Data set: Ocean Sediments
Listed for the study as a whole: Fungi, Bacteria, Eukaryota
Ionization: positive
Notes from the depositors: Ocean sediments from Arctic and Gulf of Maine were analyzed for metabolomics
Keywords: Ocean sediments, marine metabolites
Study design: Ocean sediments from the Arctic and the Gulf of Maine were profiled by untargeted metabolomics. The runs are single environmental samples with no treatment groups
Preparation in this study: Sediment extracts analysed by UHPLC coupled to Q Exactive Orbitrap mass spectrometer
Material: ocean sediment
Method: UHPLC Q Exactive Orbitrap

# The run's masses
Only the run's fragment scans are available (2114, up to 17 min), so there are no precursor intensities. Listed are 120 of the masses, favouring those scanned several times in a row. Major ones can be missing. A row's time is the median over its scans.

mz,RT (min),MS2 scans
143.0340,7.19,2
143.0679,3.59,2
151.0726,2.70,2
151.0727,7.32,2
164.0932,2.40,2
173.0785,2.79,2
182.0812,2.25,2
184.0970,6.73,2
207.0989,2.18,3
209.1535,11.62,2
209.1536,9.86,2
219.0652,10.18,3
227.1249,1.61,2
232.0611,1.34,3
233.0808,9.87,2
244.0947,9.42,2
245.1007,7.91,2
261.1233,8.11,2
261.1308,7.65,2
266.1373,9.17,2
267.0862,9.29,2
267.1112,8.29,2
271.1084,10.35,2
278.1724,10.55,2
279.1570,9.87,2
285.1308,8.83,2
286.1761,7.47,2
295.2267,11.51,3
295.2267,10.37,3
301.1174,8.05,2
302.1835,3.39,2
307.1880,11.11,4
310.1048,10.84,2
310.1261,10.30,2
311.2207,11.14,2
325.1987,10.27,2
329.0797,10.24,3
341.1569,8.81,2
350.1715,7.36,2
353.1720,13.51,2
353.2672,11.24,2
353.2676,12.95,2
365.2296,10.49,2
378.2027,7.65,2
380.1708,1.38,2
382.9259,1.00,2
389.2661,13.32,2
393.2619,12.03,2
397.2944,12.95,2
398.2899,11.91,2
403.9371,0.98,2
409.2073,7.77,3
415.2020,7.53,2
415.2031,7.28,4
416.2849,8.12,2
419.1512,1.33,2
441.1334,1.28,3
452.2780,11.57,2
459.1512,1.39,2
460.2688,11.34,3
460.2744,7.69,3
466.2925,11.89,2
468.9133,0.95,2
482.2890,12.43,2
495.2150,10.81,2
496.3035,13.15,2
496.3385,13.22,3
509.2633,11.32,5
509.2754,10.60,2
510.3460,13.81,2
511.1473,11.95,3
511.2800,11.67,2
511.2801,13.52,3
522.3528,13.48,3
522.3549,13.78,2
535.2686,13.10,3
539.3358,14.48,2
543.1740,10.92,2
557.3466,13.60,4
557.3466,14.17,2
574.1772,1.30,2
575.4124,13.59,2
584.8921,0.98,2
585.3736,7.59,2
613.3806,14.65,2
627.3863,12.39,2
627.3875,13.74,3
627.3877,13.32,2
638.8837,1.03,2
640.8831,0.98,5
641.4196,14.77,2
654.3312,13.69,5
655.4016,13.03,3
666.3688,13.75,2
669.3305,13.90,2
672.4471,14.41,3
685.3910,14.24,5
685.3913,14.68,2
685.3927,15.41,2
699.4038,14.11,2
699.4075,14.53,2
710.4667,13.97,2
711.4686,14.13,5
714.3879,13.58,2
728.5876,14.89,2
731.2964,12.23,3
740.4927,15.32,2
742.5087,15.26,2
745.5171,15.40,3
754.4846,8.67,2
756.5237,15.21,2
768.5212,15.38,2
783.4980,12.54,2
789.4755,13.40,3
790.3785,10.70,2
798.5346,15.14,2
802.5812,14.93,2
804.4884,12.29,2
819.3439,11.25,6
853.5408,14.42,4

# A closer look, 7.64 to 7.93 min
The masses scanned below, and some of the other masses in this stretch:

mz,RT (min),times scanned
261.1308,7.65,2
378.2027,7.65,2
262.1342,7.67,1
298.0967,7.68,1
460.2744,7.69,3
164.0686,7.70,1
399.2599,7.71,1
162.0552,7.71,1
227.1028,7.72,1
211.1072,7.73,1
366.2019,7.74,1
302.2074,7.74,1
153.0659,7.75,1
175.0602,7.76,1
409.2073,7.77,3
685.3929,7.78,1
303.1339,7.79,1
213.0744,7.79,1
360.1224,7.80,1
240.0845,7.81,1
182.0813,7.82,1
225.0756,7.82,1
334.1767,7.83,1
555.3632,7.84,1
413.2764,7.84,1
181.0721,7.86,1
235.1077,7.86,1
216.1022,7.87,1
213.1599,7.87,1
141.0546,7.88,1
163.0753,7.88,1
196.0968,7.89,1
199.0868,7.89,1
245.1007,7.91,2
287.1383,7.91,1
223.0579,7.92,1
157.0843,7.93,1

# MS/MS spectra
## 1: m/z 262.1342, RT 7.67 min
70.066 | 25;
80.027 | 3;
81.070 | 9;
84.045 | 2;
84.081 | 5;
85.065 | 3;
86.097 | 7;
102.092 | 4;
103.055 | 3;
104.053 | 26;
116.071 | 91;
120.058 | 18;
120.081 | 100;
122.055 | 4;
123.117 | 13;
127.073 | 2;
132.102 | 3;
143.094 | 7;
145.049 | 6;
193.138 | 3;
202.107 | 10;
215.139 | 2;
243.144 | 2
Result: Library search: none. No formula scored well. Fragments with one fitting formula: 123.117 C9H15+, 120.081 C8H10N+, 86.097 C5H12N+, 81.070 C6H9+, 70.066 C4H8N+.

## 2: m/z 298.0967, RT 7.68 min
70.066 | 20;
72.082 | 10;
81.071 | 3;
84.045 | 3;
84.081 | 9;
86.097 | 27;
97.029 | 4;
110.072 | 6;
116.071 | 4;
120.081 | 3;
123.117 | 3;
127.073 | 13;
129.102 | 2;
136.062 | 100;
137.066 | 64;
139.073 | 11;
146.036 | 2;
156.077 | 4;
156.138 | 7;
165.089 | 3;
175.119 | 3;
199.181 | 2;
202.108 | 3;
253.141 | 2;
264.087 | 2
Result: [M+H]+ of C11H15N5O3S, probably 5'-methylthioadenosine, CSCC1OC(n2cnc3c(N)ncnc32)C(O)C1O. Confidence 0.84.
Possible structures for C11H15N5O3S [M+H]+ (probability):
5'-methylthioadenosine, CSCC1OC(n2cnc3c(N)ncnc32)C(O)C1O (0.84)
none of these (0.16)
Assigned peaks:
136.062: C5H6N5+ protonated adenine
110.072: C5H8N3+
97.029: C5H5O2+
86.097: C5H12N+
84.081: C5H10N+
72.082: C4H10N+
70.066: C4H8N+

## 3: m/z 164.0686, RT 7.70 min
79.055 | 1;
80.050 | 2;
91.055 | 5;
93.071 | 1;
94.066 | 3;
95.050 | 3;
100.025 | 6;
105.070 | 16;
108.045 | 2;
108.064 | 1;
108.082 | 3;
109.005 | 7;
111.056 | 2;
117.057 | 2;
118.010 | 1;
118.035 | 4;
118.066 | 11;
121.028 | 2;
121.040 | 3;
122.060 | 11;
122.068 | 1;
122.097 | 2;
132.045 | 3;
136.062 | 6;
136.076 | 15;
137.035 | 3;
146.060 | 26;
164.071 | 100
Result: C9H10NO2+; most likely C9H9NO2 as [M+H]+. No structure assigned. Confidence 0.79.
Assigned peaks:
164.071: C9H10NO2+ (precursor)
146.060: C9H8NO+ (loss of H2O)
136.076: C8H10NO+ (loss of CO)
132.045: C8H6NO+ (loss of CH4O)
122.060: C7H8NO+ (loss of C2H2O)
121.028: C7H5O2+ (loss of C2H5N)
118.066: C8H8N+ (loss of CH2O2)
108.082: C7H10N+ (loss of C2O2)
108.045: C6H6NO+ (loss of C3H4O)
105.070: C8H9+ (loss of CHNO2)
95.050: C6H7O+ (loss of C3H3NO)
94.066: C6H8N+ (loss of C3H2O2)
93.071: C7H9+ (loss of C2HNO2)
91.055: C7H7+ (loss of C2H3NO2)
80.050: C5H6N+ (loss of C4H4O2)
79.055: C6H7+ (loss of C3H3NO2)

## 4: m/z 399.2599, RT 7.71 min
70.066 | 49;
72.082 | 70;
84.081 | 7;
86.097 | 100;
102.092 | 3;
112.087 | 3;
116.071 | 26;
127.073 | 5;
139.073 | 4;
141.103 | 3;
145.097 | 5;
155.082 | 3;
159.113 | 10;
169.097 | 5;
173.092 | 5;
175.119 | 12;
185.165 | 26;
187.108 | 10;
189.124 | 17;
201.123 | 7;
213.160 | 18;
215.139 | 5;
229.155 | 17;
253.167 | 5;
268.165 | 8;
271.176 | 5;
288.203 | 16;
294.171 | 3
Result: Tentative composition C19H35N4O5+. This scan alone may not settle the call. Confidence 0.69.
Assigned peaks:
253.167: C12H21N4O2+
229.155: C11H21N2O3+
215.139: C10H19N2O3+
213.160: C11H21N2O2+
201.123: C9H17N2O3+
189.124: C8H17N2O3+
187.108: C8H15N2O3+
185.165: C10H21N2O+
175.119: C6H15N4O2+
173.092: C7H13N2O3+
169.097: C8H13N2O2+
159.113: C7H15N2O2+
145.097: C6H13N2O2+
116.071: C5H10NO2+
86.097: C5H12N+
84.081: C5H10N+
72.082: C4H10N+
70.066: C4H8N+

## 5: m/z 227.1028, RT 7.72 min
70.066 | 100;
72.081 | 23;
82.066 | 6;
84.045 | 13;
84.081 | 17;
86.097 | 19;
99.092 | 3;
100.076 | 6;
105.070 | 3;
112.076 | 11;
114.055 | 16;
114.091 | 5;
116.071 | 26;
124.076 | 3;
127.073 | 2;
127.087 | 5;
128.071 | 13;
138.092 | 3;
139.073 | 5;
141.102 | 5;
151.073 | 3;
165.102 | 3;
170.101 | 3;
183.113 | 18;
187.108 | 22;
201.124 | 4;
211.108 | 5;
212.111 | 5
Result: C10H15N2O4+; most likely C10H14N2O4 as [M+H]+. No structure assigned. Confidence 0.84. Class: Carboxylic acids and derivatives.
Assigned peaks:
183.113: C9H15N2O2+ (loss of CO2)
141.102: C7H13N2O+ (loss of C3H2O3)
128.071: C6H10NO2+ (loss of C4H5NO2)
127.087: C6H11N2O+
116.071: C5H10NO2+
114.091: C6H12NO+
114.055: C5H8NO2+
112.076: C6H10NO+
100.076: C5H10NO+
86.097: C5H12N+
84.081: C5H10N+
84.045: C4H6NO+
82.066: C5H8N+
72.081: C4H10N+
70.066: C4H8N+

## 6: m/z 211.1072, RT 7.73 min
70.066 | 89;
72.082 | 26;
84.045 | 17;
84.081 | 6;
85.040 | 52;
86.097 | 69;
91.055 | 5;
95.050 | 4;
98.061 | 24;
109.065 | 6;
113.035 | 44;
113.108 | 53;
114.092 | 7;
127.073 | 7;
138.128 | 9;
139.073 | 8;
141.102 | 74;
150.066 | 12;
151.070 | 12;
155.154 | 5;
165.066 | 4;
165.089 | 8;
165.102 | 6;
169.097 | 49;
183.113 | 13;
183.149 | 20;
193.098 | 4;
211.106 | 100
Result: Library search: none. No formula scored well. Neutral losses: CO to 183.113, C2H2O to 169.097. Fragments with one fitting formula: 169.097 C8H13N2O2+, 165.102 C9H13N2O+, 141.102 C7H13N2O+, 114.092 C6H12NO+, 113.108 C6H13N2+, 113.035 C4H5N2O2+, 109.065 C7H9O+, 98.061 C5H8NO+, 91.055 C7H7+, 86.097 C5H12N+, 85.040 C3H5N2O+, 84.081 C5H10N+, 84.045 C4H6NO+.

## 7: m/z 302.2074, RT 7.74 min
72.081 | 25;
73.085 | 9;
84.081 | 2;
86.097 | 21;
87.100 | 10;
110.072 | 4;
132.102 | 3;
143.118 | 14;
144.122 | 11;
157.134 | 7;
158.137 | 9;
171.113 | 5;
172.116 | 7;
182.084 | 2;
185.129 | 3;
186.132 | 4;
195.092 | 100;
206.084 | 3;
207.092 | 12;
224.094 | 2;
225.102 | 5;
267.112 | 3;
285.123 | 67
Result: C14H28N3O4+; most likely C14H27N3O4 as [M+H]+. No structure assigned. Much of the strong signal is not assigned to this ion.

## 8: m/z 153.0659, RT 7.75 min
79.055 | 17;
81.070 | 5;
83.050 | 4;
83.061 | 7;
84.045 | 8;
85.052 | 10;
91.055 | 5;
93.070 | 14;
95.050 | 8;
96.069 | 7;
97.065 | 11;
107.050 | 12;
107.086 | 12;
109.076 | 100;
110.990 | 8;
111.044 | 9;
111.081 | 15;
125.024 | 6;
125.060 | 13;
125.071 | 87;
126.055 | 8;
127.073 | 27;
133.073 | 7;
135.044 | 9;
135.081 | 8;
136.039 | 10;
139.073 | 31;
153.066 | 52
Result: C7H9N2O2+; most likely C7H8N2O2 as [M+H]+. No structure assigned. Confidence 0.94.
Assigned peaks:
153.066: C7H9N2O2+ (precursor)
136.039: C7H6NO2+ (loss of NH3)
126.055: C6H8NO2+ (loss of HCN)
125.071: C6H9N2O+ (loss of CO)
111.044: C6H7O2+ (loss of CH2N2)
109.076: C6H9N2+ (loss of CO2)
97.065: C6H9O+ (loss of CN2O)
95.050: C6H7O+ (loss of CH2N2O)
84.045: C4H6NO+ (loss of C3H3NO)
83.061: C4H7N2+ (loss of C3H2O2)
83.050: C5H7O+ (loss of C2H2N2O)
81.070: C6H9+ (loss of CN2O2)
79.055: C6H7+ (loss of CH2N2O2)

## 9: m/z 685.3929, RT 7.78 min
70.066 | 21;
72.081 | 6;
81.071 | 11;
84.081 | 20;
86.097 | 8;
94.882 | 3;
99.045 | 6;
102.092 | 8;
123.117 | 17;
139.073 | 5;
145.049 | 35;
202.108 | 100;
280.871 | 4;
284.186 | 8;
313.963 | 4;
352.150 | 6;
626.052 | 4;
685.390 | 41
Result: Tentative composition C34H57N2O12+. Confidence 0.67.
Possible structures for C34H56N2O12 [M+H]+ (probability):
CC1(C)CC(OC(=O)CCC(=O)OC2CC(C)(C)N(CCOC(=O)CCC(=O)O)C(C)(C)C2)CC(C)(C)N1CCOC(=O)CCC(=O)O (in silico) (0.19)
none of these (0.81)
Assigned peaks:
685.390: C34H57N2O12+ (precursor)
284.186: C15H26NO4+
202.108: C9H16NO4+
145.049: C6H9O4+
123.117: C9H15+
102.092: C5H12NO+
99.045: C5H7O2+
86.097: C5H12N+
84.081: C5H10N+
81.071: C6H9+
72.081: C4H10N+
70.066: C4H8N+

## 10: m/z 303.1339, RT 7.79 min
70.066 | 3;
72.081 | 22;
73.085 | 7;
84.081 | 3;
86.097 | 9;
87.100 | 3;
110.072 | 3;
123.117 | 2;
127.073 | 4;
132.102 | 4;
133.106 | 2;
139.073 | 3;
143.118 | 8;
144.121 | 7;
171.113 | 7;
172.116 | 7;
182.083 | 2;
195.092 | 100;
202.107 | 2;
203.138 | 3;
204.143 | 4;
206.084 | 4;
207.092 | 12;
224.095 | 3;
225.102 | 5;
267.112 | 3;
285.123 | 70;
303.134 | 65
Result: Tentatively Aspergillspin B, OCC(O)C(O)CC(O)c1nccc2c1[nH]c1ccccc12 (C16H18N2O4, [M+H]+). Confidence 0.65.
Possible structures for C16H18N2O4 [M+H]+ (probability):
Aspergillspin B, OCC(O)C(O)CC(O)c1nccc2c1[nH]c1ccccc12 (0.65)
none of these (0.35)
Assigned peaks:
303.134: C16H19N2O4+ (precursor)
285.123: C16H17N2O3+ (loss of H2O)
225.102: C14H13N2O+ (loss of C2H6O3)
207.092: C14H11N2+
195.092: C13H11N2+
171.113: C8H15N2O2+
132.102: C6H14NO2+
86.097: C5H12N+
72.081: C4H10N+

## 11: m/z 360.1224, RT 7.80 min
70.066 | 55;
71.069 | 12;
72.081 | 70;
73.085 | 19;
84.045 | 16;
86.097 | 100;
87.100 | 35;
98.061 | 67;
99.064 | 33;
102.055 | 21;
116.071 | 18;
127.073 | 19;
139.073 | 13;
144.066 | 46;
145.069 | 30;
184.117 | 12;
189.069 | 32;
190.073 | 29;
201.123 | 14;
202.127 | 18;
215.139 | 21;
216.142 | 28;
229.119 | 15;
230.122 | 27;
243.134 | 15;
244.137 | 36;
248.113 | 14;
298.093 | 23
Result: Tentatively Isopenicillin N, CC1(C)SC2C(NC(=O)CCCC(N)C(=O)O)C(=O)N2C1C(=O)O or a related isomer (C14H21N3O6S, [M+H]+). Confidence 0.52.
Possible structures for C14H21N3O6S [M+H]+ (probability):
Isopenicillin N, CC1(C)SC2C(NC(=O)CCCC(N)C(=O)O)C(=O)N2C1C(=O)O (0.42)
none of these (0.58)
Assigned peaks:
248.113: C10H18NO6+
244.137: C12H22NO2S+
243.134: C11H19N2O4+
230.122: C11H20NO2S+
229.119: C10H17N2O4+
216.142: C11H22NOS+
215.139: C10H19N2O3+
202.127: C10H20NOS+
201.123: C9H17N2O3+
189.069: C7H13N2O2S+
184.117: C10H18NS+
145.069: C7H13OS+
144.066: C6H10NO3+
116.071: C5H10NO2+
102.055: C4H8NO2+
98.061: C5H8NO+
86.097: C5H12N+
84.045: C4H6NO+
72.081: C4H10N+
70.066: C4H8N+

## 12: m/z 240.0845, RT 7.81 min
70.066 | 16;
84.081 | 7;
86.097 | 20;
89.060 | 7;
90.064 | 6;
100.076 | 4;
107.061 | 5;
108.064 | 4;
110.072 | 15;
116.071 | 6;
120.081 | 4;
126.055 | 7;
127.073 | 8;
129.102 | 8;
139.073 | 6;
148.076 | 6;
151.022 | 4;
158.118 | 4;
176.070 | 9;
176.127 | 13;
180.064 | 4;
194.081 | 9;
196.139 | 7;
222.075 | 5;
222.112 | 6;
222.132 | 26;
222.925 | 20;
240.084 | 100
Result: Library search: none. No formula scored well. Neutral losses: H2O to 222.075, C2H4O2 to 180.064. Fragments with one fitting formula: 126.055 C6H8NO2+, 116.071 C5H10NO2+, 110.072 C5H8N3+, 107.061 C6H7N2+, 100.076 C5H10NO+, 89.060 C4H9O2+, 86.097 C5H12N+, 84.081 C5H10N+.

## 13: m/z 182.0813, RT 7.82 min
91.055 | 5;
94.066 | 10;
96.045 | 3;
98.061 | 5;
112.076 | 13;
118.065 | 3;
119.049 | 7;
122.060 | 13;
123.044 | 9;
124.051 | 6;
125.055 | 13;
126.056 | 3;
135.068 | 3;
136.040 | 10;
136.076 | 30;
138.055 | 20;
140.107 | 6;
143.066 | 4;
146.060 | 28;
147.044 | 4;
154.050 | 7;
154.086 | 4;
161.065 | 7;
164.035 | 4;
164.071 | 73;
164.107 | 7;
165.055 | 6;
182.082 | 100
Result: C9H12NO3+; most likely C9H11NO3 as [M+H]+. No structure assigned. Confidence 0.84.
Assigned peaks:
182.082: C9H12NO3+ (precursor)
165.055: C9H9O3+ (loss of NH3)
164.071: C9H10NO2+ (loss of H2O)
154.086: C8H12NO2+ (loss of CO)
154.050: C7H8NO3+ (loss of C2H4)
147.044: C9H7O2+ (loss of H2O + NH3)
146.060: C9H8NO+ (loss of 2 H2O)
138.055: C7H8NO2+ (loss of C2H4O)
136.076: C8H10NO+ (loss of CH2O2)
136.040: C7H6NO2+ (loss of C2H6O)
123.044: C7H7O2+ (loss of C2H5NO)
122.060: C7H8NO+ (loss of C2H4O2)
119.049: C8H7O+ (loss of CH5NO2)
118.065: C8H8N+ (loss of CH2O2 + H2O)
112.076: C6H10NO+ (loss of C3H2O2)
98.061: C5H8NO+ (loss of C4H4O2)
96.045: C5H6NO+ (loss of C4H6O2)
94.066: C6H8N+ (loss of C3H4O3)
91.055: C7H7+ (loss of C2H5NO3)

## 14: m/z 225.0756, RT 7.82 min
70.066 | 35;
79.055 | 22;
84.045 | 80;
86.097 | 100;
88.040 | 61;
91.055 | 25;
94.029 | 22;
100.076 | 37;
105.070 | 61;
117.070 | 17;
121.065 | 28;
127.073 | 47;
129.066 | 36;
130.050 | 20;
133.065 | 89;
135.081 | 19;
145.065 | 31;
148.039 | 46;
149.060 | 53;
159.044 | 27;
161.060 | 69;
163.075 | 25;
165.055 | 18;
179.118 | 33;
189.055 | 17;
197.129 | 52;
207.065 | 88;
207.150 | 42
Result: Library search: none. No formula scored well. Neutral losses: H2O to 207.065, 2 H2O to 189.055, C2H4O2 to 165.055, CH2O2 + H2O to 161.060. Fragments with one fitting formula: 135.081 C9H11O+, 130.050 C5H8NO3+, 129.066 C5H9N2O2+, 121.065 C8H9O+, 117.070 C9H9+, 105.070 C8H9+, 94.029 C5H4NO+, 91.055 C7H7+, 88.040 C3H6NO2+, 84.045 C4H6NO+, 79.055 C6H7+, 70.066 C4H8N+.

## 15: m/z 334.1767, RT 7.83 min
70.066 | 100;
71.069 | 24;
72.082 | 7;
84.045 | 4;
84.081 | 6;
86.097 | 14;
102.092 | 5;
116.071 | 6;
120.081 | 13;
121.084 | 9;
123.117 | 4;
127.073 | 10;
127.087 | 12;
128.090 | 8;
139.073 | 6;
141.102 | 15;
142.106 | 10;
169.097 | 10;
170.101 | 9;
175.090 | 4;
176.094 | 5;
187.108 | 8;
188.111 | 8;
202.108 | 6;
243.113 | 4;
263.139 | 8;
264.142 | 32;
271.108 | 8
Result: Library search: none. No formula scored well. Fragments with one fitting formula: 141.102 C7H13N2O+, 127.087 C6H11N2O+, 120.081 C8H10N+, 116.071 C5H10NO2+, 102.092 C5H12NO+, 86.097 C5H12N+, 84.081 C5H10N+.

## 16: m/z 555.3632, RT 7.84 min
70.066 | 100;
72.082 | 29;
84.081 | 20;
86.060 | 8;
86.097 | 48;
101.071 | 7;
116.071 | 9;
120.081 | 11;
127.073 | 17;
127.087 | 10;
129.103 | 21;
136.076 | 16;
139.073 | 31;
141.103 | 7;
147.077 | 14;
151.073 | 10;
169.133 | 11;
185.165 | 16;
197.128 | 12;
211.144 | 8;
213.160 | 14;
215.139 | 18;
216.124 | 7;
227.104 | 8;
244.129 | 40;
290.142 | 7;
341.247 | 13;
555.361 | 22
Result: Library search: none. No formula scored well. Fragments with one fitting formula: 147.077 C5H11N2O3+, 141.103 C7H13N2O+, 136.076 C8H10NO+, 129.103 C6H13N2O+, 127.087 C6H11N2O+, 120.081 C8H10N+, 116.071 C5H10NO2+, 101.071 C4H9N2O+, 86.097 C5H12N+, 86.060 C4H8NO+, 84.081 C5H10N+, 70.066 C4H8N+.

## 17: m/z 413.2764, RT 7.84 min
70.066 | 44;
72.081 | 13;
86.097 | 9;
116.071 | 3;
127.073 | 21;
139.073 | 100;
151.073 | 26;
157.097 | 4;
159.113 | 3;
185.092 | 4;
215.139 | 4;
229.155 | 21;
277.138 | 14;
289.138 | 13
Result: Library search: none. No formula scored well. Fragments with one fitting formula: 86.097 C5H12N+, 72.081 C4H10N+, 70.066 C4H8N+.

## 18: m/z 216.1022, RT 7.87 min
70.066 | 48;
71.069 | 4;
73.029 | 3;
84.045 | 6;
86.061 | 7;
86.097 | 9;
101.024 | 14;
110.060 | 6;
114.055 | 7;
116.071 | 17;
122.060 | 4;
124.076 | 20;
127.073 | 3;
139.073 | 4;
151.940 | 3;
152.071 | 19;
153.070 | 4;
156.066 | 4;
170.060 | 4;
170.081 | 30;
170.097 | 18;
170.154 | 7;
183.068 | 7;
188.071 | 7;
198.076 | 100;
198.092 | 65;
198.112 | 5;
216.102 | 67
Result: C13H14NO2+; most likely C13H13NO2 as [M+H]+. No structure assigned. Confidence 0.84.
Assigned peaks:
216.102: C13H14NO2+ (precursor)
198.092: C13H12NO+ (loss of H2O)
188.071: C11H10NO2+ (loss of C2H4)
170.097: C12H12N+ (loss of CH2O2)
170.060: C11H8NO+ (loss of C2H6O)
153.070: C12H9+ (loss of CH5NO2)
152.071: C8H10NO2+ (loss of C5H4)
124.076: C7H10NO+ (loss of C6H4O)
116.071: C5H10NO2+
114.055: C5H8NO2+
110.060: C6H8NO+
86.061: C4H8NO+
84.045: C4H6NO+
70.066: C4H8N+

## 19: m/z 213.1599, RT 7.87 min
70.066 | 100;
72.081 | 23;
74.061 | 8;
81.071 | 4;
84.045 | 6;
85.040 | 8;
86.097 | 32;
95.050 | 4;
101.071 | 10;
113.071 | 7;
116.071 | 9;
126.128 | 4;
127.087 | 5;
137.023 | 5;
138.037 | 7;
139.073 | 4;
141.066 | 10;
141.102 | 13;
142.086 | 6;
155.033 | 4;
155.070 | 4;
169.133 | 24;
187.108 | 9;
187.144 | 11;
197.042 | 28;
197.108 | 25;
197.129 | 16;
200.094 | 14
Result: The ion is C11H21N2O2+. Confidence 0.95.
Assigned peaks:
197.129: C10H17N2O2+ (loss of CH4)
187.144: C9H19N2O2+ (loss of C2H2)
169.133: C9H17N2O+ (loss of C2H4O)
142.086: C7H12NO2+ (loss of C4H9N)
141.102: C7H13N2O+ (loss of C4H8O)
141.066: C6H9N2O2+ (loss of C5H12)
127.087: C6H11N2O+ (loss of C5H10O)
116.071: C5H10NO2+ (loss of C6H11N)
113.071: C5H9N2O+
101.071: C4H9N2O+
95.050: C6H7O+
86.097: C5H12N+
85.040: C3H5N2O+
84.045: C4H6NO+
74.061: C3H8NO+
72.081: C4H10N+
70.066: C4H8N+

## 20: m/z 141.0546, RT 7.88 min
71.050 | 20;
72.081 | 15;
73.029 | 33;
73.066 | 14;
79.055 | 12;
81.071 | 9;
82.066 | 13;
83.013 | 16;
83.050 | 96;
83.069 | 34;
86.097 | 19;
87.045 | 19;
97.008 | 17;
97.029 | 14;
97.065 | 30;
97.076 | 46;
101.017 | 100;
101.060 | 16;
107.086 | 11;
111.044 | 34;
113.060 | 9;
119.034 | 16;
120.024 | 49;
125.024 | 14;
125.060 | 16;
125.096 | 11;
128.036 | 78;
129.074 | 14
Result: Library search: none. No formula scored well. Neutral losses: CH2O to 111.044, CO2 to 97.065. Fragments with one fitting formula: 125.060 C7H9O2+, 125.024 C6H5O3+, 113.060 C6H9O2+, 111.044 C6H7O2+, 101.060 C5H9O2+, 97.065 C6H9O+, 97.029 C5H5O2+, 87.045 C4H7O2+, 83.050 C5H7O+, 83.013 C4H3O2+, 81.071 C6H9+, 79.055 C6H7+, 73.066 C4H9O+, 73.029 C3H5O2+, 71.050 C4H7O+.

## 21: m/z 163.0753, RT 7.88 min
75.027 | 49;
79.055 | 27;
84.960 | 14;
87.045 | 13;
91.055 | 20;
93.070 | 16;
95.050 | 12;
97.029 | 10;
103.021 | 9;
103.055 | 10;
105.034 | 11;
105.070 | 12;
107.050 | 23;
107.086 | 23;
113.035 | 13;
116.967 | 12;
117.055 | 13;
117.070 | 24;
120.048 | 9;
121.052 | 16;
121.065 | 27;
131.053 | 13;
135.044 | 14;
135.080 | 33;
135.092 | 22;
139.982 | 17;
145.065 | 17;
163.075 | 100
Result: The ion is C10H11O2+. Confidence 1.00.
Assigned peaks:
163.075: C10H11O2+ (precursor)
145.065: C10H9O+ (loss of H2O)
135.080: C9H11O+ (loss of CO)
135.044: C8H7O2+ (loss of C2H4)
121.065: C8H9O+ (loss of C2H2O)
117.070: C9H9+ (loss of CH2O2)
107.086: C8H11+ (loss of C2O2)
107.050: C7H7O+ (loss of C3H4O)
105.070: C8H9+ (loss of C2H2O2)
105.034: C7H5O+ (loss of C3H6O)
103.055: C8H7+ (loss of C2H4O2)
97.029: C5H5O2+ (loss of C5H6)
95.050: C6H7O+ (loss of C4H4O)
93.070: C7H9+ (loss of C3H2O2)
91.055: C7H7+ (loss of C3H4O2)
87.045: C4H7O2+ (loss of C6H4)
79.055: C6H7+ (loss of C4H4O2)

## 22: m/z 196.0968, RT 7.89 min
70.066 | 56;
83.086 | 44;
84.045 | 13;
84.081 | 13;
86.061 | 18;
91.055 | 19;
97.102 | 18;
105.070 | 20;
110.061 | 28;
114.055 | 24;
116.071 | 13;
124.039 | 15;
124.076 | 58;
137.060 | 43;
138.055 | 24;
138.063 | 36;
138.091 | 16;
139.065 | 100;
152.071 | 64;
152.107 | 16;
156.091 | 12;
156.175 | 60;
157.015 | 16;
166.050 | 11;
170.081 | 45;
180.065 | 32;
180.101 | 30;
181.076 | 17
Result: The ion is C10H14NO3+. Confidence 0.90.
Assigned peaks:
180.065: C9H10NO3+ (loss of CH4)
170.081: C8H12NO3+ (loss of C2H2)
166.050: C8H8NO3+ (loss of C2H6)
152.107: C9H14NO+ (loss of CO2)
152.071: C8H10NO2+ (loss of C2H4O)
138.091: C8H12NO+ (loss of C2H2O2)
138.055: C7H8NO2+ (loss of C3H6O)
137.060: C8H9O2+ (loss of C2H5NO)
124.076: C7H10NO+ (loss of C3H4O2)
124.039: C6H6NO2+ (loss of C4H8O)
116.071: C5H10NO2+ (loss of C5H4O)
114.055: C5H8NO2+ (loss of C5H6O)
110.061: C6H8NO+ (loss of C4H6O2)
105.070: C8H9+ (loss of C2H5NO3)
97.102: C7H13+ (loss of C3HNO3)
91.055: C7H7+
86.061: C4H8NO+
84.081: C5H10N+
84.045: C4H6NO+
83.086: C6H11+
70.066: C4H8N+

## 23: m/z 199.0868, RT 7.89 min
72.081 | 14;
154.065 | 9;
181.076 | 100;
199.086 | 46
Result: C12H11N2O+; most likely C12H10N2O as [M+H]+. No structure assigned. Confidence 0.97.
Possible structures for C12H10N2O [M+H]+ (probability):
OCc1nccc2c1[nH]c1ccccc12 (0.18)
9H-pyrido[3,4-b]indol-3-ylmethanol, OCc1cc2c(cn1)[nH]c1ccccc12 (0.09)
none of these (0.73)
Assigned peaks:
199.086: C12H11N2O+ (precursor)
181.076: C12H9N2+ (loss of H2O)
154.065: C11H8N+ (loss of CH3NO)

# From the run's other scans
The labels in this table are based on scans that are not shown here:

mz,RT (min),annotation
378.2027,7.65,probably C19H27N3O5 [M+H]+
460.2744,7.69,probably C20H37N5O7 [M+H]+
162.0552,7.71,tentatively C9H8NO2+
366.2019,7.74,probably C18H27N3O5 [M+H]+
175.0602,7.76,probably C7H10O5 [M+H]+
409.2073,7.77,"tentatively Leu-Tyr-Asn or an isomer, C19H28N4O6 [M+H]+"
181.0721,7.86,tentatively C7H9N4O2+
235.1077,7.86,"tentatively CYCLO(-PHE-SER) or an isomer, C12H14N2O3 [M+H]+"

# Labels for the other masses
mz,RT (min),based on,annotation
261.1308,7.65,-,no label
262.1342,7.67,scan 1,no label
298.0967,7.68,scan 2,"likely 5'-methylthioadenosine, C11H15N5O3S [M+H]+"
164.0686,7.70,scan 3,probably C9H9NO2 [M+H]+
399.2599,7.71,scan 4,tentatively C19H35N4O5+
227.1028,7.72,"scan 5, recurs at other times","probably C10H14N2O4 [M+H]+ (perhaps background, or a peak's tail)"
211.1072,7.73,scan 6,no label
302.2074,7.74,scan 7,probably C14H27N3O4 [M+H]+ (the spectrum may be mixed)
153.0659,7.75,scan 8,probably C7H8N2O2 [M+H]+
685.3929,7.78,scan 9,tentatively C34H57N2O12+
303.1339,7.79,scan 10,"tentatively Aspergillspin B, C16H18N2O4 [M+H]+"
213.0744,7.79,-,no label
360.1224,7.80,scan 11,"tentatively Isopenicillin N or an isomer, C14H21N3O6S [M+H]+"
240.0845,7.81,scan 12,no label
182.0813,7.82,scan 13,probably C9H11NO3 [M+H]+
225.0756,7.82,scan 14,no label
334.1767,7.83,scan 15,no label
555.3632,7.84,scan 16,no label
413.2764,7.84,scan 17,no label
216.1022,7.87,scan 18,probably C13H13NO2 [M+H]+
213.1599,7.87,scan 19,C11H21N2O2+
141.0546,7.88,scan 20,no label
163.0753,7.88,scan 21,C10H11O2+
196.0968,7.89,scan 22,C10H14NO3+
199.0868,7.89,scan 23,probably C12H10N2O [M+H]+
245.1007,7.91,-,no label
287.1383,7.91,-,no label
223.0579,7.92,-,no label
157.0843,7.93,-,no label